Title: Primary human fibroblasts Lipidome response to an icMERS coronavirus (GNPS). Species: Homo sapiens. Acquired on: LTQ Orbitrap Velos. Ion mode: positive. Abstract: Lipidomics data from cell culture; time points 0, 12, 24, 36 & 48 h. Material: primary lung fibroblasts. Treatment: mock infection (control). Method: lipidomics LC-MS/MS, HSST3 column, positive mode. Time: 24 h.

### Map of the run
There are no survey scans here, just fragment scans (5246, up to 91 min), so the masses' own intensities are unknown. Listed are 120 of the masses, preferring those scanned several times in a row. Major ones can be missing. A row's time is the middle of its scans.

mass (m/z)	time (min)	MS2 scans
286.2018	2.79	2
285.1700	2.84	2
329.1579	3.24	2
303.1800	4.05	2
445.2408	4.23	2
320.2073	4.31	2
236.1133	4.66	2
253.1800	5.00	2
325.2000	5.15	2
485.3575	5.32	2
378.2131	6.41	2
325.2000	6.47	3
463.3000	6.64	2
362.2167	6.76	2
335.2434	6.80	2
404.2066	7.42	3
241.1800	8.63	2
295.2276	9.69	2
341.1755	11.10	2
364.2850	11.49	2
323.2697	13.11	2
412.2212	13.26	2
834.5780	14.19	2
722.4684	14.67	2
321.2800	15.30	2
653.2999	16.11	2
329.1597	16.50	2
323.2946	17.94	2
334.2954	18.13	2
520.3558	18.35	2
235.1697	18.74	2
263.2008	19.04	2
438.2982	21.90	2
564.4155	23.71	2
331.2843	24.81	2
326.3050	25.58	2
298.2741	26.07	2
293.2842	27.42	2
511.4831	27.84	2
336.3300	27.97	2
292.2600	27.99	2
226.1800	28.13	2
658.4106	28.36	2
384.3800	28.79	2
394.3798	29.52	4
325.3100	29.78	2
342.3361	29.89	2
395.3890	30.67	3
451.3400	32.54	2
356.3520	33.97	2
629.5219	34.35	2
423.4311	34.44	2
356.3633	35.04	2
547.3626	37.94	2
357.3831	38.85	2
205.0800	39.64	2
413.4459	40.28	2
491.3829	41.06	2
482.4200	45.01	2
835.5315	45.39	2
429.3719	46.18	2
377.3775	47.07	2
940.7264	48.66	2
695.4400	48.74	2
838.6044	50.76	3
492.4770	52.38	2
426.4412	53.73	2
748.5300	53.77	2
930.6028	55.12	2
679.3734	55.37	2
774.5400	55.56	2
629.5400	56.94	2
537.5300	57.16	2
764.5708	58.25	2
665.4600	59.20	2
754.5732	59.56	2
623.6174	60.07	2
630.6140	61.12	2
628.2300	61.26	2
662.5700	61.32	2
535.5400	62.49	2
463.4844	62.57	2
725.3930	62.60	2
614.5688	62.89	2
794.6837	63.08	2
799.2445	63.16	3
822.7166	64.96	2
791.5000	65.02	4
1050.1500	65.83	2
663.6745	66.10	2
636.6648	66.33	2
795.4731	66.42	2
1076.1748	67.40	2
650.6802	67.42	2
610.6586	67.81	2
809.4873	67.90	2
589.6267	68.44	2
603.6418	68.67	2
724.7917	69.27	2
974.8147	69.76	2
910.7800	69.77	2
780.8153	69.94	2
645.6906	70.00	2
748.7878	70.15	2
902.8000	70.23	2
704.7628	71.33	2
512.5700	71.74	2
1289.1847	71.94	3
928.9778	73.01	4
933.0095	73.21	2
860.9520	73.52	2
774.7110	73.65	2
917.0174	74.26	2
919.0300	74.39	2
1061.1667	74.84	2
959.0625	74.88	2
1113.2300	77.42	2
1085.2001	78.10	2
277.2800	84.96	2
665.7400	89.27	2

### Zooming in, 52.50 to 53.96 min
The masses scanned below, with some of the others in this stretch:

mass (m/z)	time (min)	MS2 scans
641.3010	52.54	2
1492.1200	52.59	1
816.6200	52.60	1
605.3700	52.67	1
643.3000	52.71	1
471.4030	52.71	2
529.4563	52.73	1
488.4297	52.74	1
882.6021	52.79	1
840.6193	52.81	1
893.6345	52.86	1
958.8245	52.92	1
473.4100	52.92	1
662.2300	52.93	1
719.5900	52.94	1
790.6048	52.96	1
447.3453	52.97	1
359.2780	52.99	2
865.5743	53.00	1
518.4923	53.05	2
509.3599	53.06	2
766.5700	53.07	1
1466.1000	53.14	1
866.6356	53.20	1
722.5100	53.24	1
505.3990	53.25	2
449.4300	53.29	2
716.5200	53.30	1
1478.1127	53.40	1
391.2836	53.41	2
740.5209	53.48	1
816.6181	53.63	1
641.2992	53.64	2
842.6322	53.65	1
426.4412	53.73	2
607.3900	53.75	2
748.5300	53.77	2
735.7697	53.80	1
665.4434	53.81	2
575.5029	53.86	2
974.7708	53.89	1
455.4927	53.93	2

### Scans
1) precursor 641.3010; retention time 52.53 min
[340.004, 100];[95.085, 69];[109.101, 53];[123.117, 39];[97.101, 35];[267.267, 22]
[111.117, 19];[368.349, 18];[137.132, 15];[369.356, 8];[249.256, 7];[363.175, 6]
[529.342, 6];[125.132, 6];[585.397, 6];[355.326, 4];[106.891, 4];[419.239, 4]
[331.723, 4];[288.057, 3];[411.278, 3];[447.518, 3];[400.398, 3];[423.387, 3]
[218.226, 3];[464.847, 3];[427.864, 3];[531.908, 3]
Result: By mass alone: 123.117 C9H15+, 111.117 C8H15+, 109.101 C8H13+, 97.101 C7H13+, 95.085 C7H11+.

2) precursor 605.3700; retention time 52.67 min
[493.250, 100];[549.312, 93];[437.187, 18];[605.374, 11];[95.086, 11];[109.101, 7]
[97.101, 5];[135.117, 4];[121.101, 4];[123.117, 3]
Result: Precursor loses C4H8 to 549.312. By mass alone: 109.101 C8H13+, 97.101 C7H13+, 95.086 C7H11+.

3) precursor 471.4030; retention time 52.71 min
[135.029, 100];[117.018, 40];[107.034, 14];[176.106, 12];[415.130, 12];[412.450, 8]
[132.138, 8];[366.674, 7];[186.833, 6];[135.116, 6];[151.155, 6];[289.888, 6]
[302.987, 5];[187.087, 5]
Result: Ion C28H55O5+, likely [M+H]+ of C28H54O5; structure open. A better scan would help confirm this.

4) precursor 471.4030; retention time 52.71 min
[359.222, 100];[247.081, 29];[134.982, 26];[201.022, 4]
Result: Ion formula C28H55O5+; adduct and structure open. A better scan would help confirm this. Some main peaks are unassigned, so the spectrum may be mixed.

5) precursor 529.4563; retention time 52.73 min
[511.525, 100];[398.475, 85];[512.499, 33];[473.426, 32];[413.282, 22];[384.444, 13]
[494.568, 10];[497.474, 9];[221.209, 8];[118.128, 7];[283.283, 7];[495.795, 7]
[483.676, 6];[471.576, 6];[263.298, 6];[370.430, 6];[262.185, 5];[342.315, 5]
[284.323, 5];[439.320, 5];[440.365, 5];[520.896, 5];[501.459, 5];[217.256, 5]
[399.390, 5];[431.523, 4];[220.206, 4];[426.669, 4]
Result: Tentative composition C30H61N2O5+. Another ion of the same compound would help confirm this.

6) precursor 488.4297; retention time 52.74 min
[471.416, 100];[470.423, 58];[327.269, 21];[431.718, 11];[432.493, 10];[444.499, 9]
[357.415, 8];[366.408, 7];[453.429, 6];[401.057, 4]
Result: Tentative composition C28H58NO5+. A better scan would help confirm this.

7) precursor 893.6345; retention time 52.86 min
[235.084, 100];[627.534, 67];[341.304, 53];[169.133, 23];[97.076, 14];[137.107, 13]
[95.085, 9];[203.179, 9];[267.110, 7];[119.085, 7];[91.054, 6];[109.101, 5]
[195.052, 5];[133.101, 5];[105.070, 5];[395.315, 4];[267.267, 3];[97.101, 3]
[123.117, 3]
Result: By mass alone: 137.107 C8H13N2+, 119.085 C9H11+, 97.076 C5H9N2+, 95.085 C7H11+, 91.054 C7H7+.

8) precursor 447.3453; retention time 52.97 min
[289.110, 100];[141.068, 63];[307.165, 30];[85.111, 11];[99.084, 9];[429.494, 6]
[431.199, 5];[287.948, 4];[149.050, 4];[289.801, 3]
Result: Tentative composition C28H47O4+. A better scan would help confirm this. Some main peaks are unassigned, so the spectrum may be mixed.

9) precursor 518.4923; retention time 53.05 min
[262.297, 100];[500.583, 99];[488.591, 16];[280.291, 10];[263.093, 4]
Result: Ion formula C34H64NO2+; adduct and structure open. A better scan would help confirm this. Some main peaks are unassigned, so the spectrum may be mixed.

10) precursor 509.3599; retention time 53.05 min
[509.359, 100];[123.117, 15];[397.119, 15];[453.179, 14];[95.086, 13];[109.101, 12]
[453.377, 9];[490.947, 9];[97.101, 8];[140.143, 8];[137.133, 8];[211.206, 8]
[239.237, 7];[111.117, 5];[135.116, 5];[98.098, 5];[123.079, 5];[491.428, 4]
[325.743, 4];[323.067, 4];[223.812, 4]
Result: By mass alone: 140.143 C9H18N+, 137.133 C10H17+, 123.117 C9H15+, 97.101 C7H13+, 95.086 C7H11+.

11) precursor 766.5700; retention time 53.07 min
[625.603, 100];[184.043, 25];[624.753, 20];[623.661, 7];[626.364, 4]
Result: Tentative composition C44H81NO7P+. A better scan would help confirm this.

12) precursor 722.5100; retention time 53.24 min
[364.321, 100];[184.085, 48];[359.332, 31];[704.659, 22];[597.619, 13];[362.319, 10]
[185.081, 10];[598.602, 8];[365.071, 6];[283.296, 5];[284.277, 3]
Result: Ion formula C41H73NO7P+; adduct and structure open. Class: Glycerophospholipids. A better scan would help confirm this.

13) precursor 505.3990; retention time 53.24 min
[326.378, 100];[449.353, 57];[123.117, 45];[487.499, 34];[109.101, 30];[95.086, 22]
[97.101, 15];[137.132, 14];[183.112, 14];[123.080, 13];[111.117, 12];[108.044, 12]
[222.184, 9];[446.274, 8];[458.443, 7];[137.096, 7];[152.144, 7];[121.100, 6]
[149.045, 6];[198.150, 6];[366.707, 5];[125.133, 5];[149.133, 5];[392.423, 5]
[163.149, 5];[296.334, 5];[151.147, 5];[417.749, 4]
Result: Ranked ion formulas (unconfirmed): C30H53N2O4+, score 0.31. By mass alone: 123.117 C9H15+, 111.117 C8H15+, 109.101 C8H13+, 97.101 C7H13+, 95.086 C7H11+.

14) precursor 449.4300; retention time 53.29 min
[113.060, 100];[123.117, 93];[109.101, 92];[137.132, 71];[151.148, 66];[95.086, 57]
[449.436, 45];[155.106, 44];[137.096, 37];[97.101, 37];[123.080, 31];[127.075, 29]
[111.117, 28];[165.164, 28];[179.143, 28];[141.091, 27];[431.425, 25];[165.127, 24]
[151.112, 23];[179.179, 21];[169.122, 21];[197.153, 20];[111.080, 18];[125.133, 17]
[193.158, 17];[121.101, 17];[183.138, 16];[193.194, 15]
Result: By mass alone: 151.148 C11H19+, 137.132 C10H17+, 123.117 C9H15+, 109.101 C8H13+, 95.086 C7H11+.

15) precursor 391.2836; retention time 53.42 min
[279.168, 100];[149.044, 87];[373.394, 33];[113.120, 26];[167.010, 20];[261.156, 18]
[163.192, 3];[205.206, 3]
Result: Likely siloxane background ion.

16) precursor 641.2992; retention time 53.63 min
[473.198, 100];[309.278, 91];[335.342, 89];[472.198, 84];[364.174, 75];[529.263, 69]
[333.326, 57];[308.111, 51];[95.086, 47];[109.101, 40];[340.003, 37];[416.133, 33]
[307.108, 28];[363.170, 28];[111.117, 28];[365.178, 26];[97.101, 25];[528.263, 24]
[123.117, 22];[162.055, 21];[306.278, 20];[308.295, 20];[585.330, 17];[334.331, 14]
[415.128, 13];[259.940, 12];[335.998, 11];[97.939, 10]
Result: By mass alone: 123.117 C9H15+, 111.117 C8H15+, 109.101 C8H13+, 97.101 C7H13+, 95.086 C7H11+.

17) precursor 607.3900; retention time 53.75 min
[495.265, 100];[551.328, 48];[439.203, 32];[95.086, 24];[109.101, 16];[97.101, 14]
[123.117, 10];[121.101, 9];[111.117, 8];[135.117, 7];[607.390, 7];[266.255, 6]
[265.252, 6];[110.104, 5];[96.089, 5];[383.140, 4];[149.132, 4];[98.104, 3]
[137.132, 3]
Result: Ion C38H56O4P+, likely [M+H]+ of C38H55O4P; structure open.
Chance of each structure for C38H55O4P [M+H]+:
- 0.15 CC(C)(C)c1ccc(OP(=O)(Oc2ccc(C(C)(C)C)cc2C(C)(C)C)Oc2ccc(C(C)(C)C)cc2C(C)(C)C)cc1 (in silico)
- 0.06 (2-tert-butylphenyl) bis(2,4-ditert-butylphenyl) phosphate, CC(C)(C)c1ccc(OP(=O)(Oc2ccccc2C(C)(C)C)Oc2ccc(C(C)(C)C)cc2C(C)(C)C)c(C(C)(C)C)c1
- 0.79 other

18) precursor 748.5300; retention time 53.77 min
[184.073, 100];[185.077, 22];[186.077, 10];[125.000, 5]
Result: Ion formula C43H75NO7P+; adduct and structure open.

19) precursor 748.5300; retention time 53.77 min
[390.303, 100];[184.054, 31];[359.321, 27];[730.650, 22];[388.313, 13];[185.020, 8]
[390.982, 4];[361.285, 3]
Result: Ion formula C43H75NO7P+; adduct and structure open. Class: Glycerophospholipids. A better scan would help confirm this.

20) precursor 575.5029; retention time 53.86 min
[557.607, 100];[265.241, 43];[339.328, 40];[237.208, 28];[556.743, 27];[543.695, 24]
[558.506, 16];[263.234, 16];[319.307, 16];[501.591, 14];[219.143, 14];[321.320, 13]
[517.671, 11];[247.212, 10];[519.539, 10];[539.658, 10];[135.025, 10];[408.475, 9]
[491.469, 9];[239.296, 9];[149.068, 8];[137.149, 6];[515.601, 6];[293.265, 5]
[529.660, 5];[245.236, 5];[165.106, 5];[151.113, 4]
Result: Tentative composition C37H67O4+.

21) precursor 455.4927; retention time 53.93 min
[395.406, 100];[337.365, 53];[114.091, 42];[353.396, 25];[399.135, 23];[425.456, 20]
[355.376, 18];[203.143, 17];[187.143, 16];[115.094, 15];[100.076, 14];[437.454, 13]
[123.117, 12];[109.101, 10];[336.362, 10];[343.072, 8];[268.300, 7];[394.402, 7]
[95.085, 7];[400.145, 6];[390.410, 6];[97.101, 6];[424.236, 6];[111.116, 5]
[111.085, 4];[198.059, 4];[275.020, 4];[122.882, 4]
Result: By mass alone: 123.117 C9H15+, 109.101 C8H13+, 97.101 C7H13+.

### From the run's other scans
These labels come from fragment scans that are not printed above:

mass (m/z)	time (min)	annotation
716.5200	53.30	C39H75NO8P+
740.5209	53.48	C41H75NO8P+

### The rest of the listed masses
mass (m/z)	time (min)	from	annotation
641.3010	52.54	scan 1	unassigned
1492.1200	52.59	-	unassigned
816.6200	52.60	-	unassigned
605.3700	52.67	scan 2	unassigned
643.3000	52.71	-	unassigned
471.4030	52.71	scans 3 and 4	probably C28H54O5 [M+H]+
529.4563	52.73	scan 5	tentatively C30H61N2O5+
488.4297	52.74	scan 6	tentatively C28H58NO5+
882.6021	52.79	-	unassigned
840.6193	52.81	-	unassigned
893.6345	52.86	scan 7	unassigned
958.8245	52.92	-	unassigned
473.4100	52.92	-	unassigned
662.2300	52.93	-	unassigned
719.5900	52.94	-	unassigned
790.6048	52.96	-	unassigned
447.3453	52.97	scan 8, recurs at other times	tentatively C28H47O4+ (the spectrum may be mixed) (perhaps background, or a peak's tail)
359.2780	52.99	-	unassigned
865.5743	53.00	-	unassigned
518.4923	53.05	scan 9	probably C34H64NO2+ (the spectrum may be mixed)
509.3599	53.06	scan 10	unassigned
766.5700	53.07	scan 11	tentatively C44H81NO7P+
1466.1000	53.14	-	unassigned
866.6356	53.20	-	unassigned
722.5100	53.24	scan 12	probably C41H73NO7P+
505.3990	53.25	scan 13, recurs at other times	unassigned (perhaps background, or a peak's tail)
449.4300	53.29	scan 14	unassigned
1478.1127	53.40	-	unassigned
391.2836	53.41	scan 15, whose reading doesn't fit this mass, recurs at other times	unassigned (perhaps background, or a peak's tail)
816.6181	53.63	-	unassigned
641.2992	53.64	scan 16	unassigned
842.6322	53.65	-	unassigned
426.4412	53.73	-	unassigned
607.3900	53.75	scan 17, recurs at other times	probably C38H55O4P [M+H]+ (perhaps background, or a peak's tail)
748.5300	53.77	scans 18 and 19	C43H75NO7P+
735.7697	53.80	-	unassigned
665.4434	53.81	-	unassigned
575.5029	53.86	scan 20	tentatively C37H67O4+
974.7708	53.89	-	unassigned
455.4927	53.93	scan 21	unassigned